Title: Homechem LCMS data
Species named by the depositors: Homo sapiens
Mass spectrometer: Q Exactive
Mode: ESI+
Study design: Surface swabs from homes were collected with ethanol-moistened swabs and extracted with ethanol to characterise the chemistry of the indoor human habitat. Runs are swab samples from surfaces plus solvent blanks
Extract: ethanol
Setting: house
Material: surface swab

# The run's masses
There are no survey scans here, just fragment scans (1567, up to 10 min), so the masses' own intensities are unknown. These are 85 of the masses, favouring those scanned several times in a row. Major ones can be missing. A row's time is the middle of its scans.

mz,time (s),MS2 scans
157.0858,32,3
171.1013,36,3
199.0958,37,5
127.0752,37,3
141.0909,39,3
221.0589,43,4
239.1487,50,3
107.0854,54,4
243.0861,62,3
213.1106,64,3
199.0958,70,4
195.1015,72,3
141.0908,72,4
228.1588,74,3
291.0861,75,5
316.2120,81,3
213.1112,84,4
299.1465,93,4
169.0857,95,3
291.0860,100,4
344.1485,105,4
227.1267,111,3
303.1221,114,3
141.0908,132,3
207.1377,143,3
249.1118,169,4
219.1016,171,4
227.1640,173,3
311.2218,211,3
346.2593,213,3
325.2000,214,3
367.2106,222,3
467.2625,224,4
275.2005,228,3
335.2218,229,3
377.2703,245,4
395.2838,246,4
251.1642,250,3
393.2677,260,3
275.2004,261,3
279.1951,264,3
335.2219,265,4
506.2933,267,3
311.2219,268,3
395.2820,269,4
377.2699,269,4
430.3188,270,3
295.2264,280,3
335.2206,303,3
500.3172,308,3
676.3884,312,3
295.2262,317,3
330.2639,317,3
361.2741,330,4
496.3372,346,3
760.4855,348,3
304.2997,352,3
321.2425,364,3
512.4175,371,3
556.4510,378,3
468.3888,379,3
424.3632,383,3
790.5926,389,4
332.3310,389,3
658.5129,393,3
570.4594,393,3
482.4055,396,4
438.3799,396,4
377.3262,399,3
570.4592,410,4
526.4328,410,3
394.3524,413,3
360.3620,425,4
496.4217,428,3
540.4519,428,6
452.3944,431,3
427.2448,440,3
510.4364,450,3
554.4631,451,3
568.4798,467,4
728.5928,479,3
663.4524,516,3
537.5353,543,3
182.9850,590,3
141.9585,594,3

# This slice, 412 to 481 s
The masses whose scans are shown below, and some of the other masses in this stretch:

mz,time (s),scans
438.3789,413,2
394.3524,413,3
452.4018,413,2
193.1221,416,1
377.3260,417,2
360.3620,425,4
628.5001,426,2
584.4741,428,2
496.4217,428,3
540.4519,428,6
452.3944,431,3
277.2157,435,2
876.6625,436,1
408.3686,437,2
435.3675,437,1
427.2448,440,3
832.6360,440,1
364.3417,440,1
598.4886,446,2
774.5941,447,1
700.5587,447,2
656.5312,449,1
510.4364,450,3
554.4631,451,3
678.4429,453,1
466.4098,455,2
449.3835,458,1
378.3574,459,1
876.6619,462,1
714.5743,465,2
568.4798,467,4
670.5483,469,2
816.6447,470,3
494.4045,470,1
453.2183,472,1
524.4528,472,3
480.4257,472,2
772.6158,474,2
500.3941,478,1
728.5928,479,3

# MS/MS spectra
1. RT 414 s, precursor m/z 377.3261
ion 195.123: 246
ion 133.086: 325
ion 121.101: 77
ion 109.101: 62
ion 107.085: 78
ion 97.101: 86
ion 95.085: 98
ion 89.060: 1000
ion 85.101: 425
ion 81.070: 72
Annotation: Ion formula C21H45O5+; adduct and structure open. Likely class: Organooxygen compounds.
Assigned peaks:
  195.123: C8H19O5+
  121.101: C9H13+
  109.101: C8H13+
  107.085: C8H11+
  97.101: C7H13+
  95.085: C7H11+
  85.101: C6H13+
  81.070: C6H9+

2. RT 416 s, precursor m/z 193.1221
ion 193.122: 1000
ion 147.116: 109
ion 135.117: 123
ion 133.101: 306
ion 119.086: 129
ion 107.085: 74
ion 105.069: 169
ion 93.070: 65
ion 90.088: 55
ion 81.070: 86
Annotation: Ion formula C12H17O2+; adduct and structure open.
Assigned peaks:
  193.122: C12H17O2+ (precursor)
  147.116: C11H15+ loss of CH2O2
  135.117: C10H15+ loss of C2H2O2
  133.101: C10H13+ loss of C2H4O2
  119.086: C9H11+ loss of C3H6O2
  107.085: C8H11+ loss of C4H6O2
  105.069: C8H9+ loss of C4H8O2
  93.070: C7H9+
  81.070: C6H9+

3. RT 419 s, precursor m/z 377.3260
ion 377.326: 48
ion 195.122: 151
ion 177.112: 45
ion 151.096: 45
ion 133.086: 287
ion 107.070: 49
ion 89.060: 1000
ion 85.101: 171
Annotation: Ion formula C21H45O5+; adduct and structure open. Likely class: Organooxygen compounds.
Assigned peaks:
  377.326: C21H45O5+ (precursor)
  195.122: C8H19O5+
  151.096: C6H15O4+
  107.070: C4H11O3+
  85.101: C6H13+

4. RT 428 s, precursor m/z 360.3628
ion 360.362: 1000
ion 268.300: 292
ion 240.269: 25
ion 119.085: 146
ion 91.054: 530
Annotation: [M]+ of C25H46N: Cetalkonium, CCCCCCCCCCCCCCCC[N+](C)(C)Cc1ccccc1, or an isomer much like it. Likely class: Benzene and substituted derivatives.
Assigned peaks:
  360.362: C25H46N+ (precursor)
  268.300: C18H38N+ loss of C7H8
  240.269: C16H34N+
  119.085: C9H11+
  91.054: C7H7+

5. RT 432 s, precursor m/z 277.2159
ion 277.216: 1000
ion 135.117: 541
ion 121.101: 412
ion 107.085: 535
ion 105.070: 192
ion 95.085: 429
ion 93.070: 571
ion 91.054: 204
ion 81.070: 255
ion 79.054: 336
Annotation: Ion formula C18H29O2+; adduct and structure open.
Assigned peaks:
  277.216: C18H29O2+ (precursor)
  135.117: C10H15+
  121.101: C9H13+
  107.085: C8H11+
  105.070: C8H9+
  95.085: C7H11+
  93.070: C7H9+
  91.054: C7H7+
  81.070: C6H9+
  79.054: C6H7+

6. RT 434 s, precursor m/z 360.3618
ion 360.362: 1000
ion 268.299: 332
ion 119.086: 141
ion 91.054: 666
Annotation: [M]+ of C25H46N: Cetalkonium, CCCCCCCCCCCCCCCC[N+](C)(C)Cc1ccccc1, or an isomer much like it. Likely class: Benzene and substituted derivatives.
Assigned peaks:
  360.362: C25H46N+ (precursor)
  268.299: C18H38N+ loss of C7H8
  119.086: C9H11+
  91.054: C7H7+

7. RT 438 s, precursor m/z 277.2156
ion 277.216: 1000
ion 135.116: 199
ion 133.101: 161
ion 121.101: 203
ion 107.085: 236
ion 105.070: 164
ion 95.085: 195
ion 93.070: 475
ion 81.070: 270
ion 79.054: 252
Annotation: Ion formula C18H29O2+; adduct and structure open.
Assigned peaks:
  277.216: C18H29O2+ (precursor)
  135.116: C10H15+
  133.101: C10H13+
  121.101: C9H13+
  107.085: C8H11+
  105.070: C8H9+
  95.085: C7H11+
  93.070: C7H9+
  81.070: C6H9+
  79.054: C6H7+

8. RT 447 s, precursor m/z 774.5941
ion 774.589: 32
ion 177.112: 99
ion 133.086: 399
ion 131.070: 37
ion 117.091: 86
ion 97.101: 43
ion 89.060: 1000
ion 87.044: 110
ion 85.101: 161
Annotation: Ion C39H84NO13+, likely [M+NH4]+ of C39H80O13; structure open.
Ranked candidates for C39H80O13 [M+NH4]+:
  CCCCCCCCCCCCCCCOCCOCCOCCOCCOCCOCCOCCOCCOCCOCCOCCOCCO (0.49)
  other (0.51)
Assigned peaks:
  774.589: C39H84NO13+ (precursor)
  177.112: C8H17O4+
  133.086: C6H13O3+
  117.091: C6H13O2+
  97.101: C7H13+
  89.060: C4H9O2+
  87.044: C4H7O2+
  85.101: C6H13+

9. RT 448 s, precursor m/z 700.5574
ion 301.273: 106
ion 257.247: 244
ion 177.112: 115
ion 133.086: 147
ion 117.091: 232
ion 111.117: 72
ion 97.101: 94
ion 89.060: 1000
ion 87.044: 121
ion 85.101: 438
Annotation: Ion C36H78NO11+, likely [M+NH4]+ of C36H74O11; structure open.
Ranked candidates for C36H74O11 [M+NH4]+:
  CCCCCCCCCCCCCCCCOCCOCCOCCOCCOCCOCCOCCOCCOCCOCCO (0.50)
  other (0.50)
Assigned peaks:
  301.273: C18H37O3+
  257.247: C16H33O2+
  177.112: C8H17O4+
  133.086: C6H13O3+
  117.091: C6H13O2+
  111.117: C8H15+
  97.101: C7H13+
  89.060: C4H9O2+
  87.044: C4H7O2+
  85.101: C6H13+

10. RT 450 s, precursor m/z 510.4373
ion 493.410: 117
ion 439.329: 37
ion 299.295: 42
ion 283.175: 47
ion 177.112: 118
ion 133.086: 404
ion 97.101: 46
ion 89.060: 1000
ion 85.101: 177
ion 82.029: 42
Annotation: Ion C27H60NO7+, likely [M+NH4]+ of C27H56O7; structure open.
Ranked candidates for C27H56O7 [M+NH4]+:
  CCCCCCCCCCCCCCCOCCOCCOCCOCCOCCOCCO (0.50)
  other (0.50)
Assigned peaks:
  493.410: C27H57O7+ loss of NH3
  283.175: C12H27O7+
  97.101: C7H13+
  85.101: C6H13+

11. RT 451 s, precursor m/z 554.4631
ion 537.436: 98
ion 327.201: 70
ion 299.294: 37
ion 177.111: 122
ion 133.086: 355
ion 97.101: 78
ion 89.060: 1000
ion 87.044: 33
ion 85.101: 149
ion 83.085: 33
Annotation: Ion C29H64NO8+, likely [M+NH4]+ of C29H60O8; structure open. Likely class: Organooxygen compounds.
Ranked candidates for C29H60O8 [M+NH4]+:
  CCCCCCCCCCCCCCCOCCOCCOCCOCCOCCOCCOCCO (0.48)
  other (0.52)
Assigned peaks:
  537.436: C29H61O8+ loss of NH3
  327.201: C14H31O8+
  97.101: C7H13+
  85.101: C6H13+

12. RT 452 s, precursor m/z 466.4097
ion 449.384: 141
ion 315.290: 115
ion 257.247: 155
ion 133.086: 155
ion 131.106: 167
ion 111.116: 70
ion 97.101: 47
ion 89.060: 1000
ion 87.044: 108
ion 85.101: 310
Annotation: Ion C25H56NO6+, likely [M+NH4]+ of C25H52O6; structure open. Likely class: Organooxygen compounds.
Ranked candidates for C25H52O6 [M+NH4]+:
  CCCCCCCCCCCCOCCOCCOCC(C)OCC(C)OCC(C)O (in silico) (0.11)
  CCCCCCCCCCCCOCC(C)OCC(C)OCC(C)OCCOCCO (0.06)
  other (0.83)
Assigned peaks:
  449.384: C25H53O6+ loss of NH3
  131.106: C7H15O2+
  111.116: C8H15+
  97.101: C7H13+
  87.044: C4H7O2+
  85.101: C6H13+

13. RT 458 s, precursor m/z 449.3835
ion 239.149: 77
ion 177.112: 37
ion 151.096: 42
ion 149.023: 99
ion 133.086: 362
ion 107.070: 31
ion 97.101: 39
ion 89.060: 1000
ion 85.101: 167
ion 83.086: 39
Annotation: Appears at about the same time as scan 12, and the two masses fit one molecule, C25H52O6, as [M+NH4]+ there and [M+H]+ here. Tentatively CCCCCCCCCCCCCCCOCCOCCOCCOCCOCCO or a related isomer (C25H52O6, [M+H]+). Likely class: Organooxygen compounds.
Assigned peaks:
  239.149: C10H23O6+
  151.096: C6H15O4+
  85.101: C6H13+

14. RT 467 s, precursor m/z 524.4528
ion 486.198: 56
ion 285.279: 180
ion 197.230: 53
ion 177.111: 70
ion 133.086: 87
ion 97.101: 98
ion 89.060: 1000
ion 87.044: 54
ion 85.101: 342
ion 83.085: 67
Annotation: Ion C28H62NO7+, likely [M+NH4]+ of C28H58O7; structure open. Likely class: Organooxygen compounds.
Assigned peaks:
  285.279: C18H37O2+
  97.101: C7H13+
  87.044: C4H7O2+
  85.101: C6H13+
  83.085: C6H11+

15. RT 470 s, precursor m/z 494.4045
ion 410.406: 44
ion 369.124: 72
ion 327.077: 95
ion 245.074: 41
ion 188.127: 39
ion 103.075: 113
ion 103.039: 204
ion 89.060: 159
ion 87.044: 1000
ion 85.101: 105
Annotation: Ion C26H56NO7+, likely [M+NH4]+ of C26H52O7; structure open. Likely class: Carboxylic acids and derivatives.
Ranked candidates for C26H52O7 [M+NH4]+:
  CCCCCCCCCCCCCCOCCOCCOCCOCCOCCOC(C)=O (in silico) (0.16)
  other (0.84)
Assigned peaks:
  103.075: C5H11O2+
  103.039: C4H7O3+
  87.044: C4H7O2+
  85.101: C6H13+

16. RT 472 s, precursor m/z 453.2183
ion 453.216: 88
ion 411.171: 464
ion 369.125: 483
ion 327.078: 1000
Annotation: Ion C27H34O4P+, likely [M+H]+ of C27H33O4P; structure open.
Ranked candidates for C27H33O4P [M+H]+:
  Tris(4-isopropylphenyl) phosphate, CC(C)c1ccc(OP(=O)(Oc2ccc(C(C)C)cc2)Oc2ccc(C(C)C)cc2)cc1 (0.23)
  Tris(2-isopropylphenyl) phosphate, CC(C)c1ccccc1OP(=O)(Oc1ccccc1C(C)C)Oc1ccccc1C(C)C (0.11)
  other (0.66)
Assigned peaks:
  453.216: C27H34O4P+ (precursor)
  411.171: C24H28O4P+ loss of C3H6
  369.125: C21H22O4P+ loss of C6H12
  327.078: C18H16O4P+

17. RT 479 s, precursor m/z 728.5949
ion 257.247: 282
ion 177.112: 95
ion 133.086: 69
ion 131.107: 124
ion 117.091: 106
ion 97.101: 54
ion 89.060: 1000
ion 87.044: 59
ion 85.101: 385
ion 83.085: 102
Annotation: Precursor ion composition C42H83NO6P+; no structure assigned.
Assigned peaks:
  257.247: C16H33O2+
  131.107: C7H15O2+
  117.091: C6H13O2+
  97.101: C7H13+
  87.044: C4H7O2+
  85.101: C6H13+
  83.085: C6H11+

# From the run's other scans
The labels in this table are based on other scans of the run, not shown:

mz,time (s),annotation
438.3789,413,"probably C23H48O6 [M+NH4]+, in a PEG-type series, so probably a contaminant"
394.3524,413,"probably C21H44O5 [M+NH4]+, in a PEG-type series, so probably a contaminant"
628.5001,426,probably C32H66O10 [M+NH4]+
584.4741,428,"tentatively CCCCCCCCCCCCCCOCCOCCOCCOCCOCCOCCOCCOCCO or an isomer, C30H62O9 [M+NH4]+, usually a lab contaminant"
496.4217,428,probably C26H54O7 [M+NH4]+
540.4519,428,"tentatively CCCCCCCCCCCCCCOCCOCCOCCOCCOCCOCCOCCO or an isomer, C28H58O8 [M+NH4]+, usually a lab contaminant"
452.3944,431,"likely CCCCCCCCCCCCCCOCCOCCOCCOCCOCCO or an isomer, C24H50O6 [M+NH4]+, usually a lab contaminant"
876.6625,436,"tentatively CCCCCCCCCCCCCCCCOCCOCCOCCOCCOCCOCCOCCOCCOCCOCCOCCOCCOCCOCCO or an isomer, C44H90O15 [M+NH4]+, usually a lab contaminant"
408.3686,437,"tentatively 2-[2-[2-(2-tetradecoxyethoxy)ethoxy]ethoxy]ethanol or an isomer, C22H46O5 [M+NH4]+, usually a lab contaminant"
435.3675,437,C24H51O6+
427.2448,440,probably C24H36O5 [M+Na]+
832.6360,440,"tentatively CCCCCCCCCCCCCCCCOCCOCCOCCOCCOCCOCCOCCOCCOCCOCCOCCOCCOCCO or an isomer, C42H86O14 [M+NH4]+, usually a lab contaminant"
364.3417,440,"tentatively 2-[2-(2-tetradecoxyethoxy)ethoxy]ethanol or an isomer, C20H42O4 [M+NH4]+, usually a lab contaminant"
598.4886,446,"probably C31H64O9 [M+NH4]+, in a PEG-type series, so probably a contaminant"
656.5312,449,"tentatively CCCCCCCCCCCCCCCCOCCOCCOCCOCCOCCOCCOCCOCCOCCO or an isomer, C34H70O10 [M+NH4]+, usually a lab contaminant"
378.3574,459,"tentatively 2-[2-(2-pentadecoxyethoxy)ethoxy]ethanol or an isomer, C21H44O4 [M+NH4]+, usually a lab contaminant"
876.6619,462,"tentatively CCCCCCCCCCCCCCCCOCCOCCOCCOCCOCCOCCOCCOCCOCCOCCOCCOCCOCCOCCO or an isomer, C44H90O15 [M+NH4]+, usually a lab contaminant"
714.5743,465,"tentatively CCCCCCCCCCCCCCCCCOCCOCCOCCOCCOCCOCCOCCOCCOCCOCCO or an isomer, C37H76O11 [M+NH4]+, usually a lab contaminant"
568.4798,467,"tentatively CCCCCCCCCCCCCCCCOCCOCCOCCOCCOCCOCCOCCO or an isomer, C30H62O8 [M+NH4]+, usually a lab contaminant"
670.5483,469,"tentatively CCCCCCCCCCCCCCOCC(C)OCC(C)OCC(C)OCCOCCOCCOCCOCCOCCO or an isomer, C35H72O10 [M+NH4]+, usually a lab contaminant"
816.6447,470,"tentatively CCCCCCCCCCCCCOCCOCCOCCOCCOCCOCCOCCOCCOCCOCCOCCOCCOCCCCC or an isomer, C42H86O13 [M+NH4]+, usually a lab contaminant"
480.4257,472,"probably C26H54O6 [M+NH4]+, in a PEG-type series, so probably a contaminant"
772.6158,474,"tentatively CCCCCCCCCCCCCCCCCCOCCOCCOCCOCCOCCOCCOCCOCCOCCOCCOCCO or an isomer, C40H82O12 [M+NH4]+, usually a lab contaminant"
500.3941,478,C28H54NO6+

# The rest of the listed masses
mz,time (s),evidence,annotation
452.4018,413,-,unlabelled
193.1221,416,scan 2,C12H17O2+
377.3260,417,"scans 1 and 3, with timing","probably [M+H]+ of the molecule that gives 394.3524 (C21H44O5), in a PEG-type series, so probably a contaminant"
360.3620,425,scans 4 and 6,"Cetalkonium or an isomer, C25H46N [M]+, usually a lab contaminant"
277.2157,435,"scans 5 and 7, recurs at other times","C18H29O2+ (perhaps background, or a peak's tail)"
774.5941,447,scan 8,"probably C39H80O13 [M+NH4]+, in a PEG-type series, so probably a contaminant"
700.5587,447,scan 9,"probably C36H74O11 [M+NH4]+, in a PEG-type series, so probably a contaminant"
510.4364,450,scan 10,"probably C27H56O7 [M+NH4]+, in a PEG-type series, so probably a contaminant"
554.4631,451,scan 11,"probably C29H60O8 [M+NH4]+, in a PEG-type series, so probably a contaminant"
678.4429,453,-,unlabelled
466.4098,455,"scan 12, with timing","probably [M+NH4]+ of the molecule that gives 449.3835 (tentatively CCCCCCCCCCCCCCCOCCOCCOCCOCCOCCO or an isomer), usually a lab contaminant"
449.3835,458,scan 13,"tentatively CCCCCCCCCCCCCCCOCCOCCOCCOCCOCCO or an isomer, C25H52O6 [M+H]+, usually a lab contaminant"
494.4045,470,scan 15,probably C26H52O7 [M+NH4]+
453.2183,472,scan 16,probably C27H33O4P [M+H]+
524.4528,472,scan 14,"probably C28H58O7 [M+NH4]+, in a PEG-type series, so probably a contaminant"
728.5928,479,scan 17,"C42H83NO6P+, in a PEG-type series, so probably a contaminant"

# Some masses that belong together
- At 413 s, 2 masses probably come from one molecule, C21H44O5, in a PEG-type series, so probably a contaminant: 394.3524 [M+NH4]+ and 377.3260 [M+H]+.
- At 458 s, 2 masses probably come from one molecule, tentatively CCCCCCCCCCCCCCCOCCOCCOCCOCCOCCO or an isomer (C25H52O6), usually a lab contaminant: 449.3835 [M+H]+ and 466.4098 [M+NH4]+.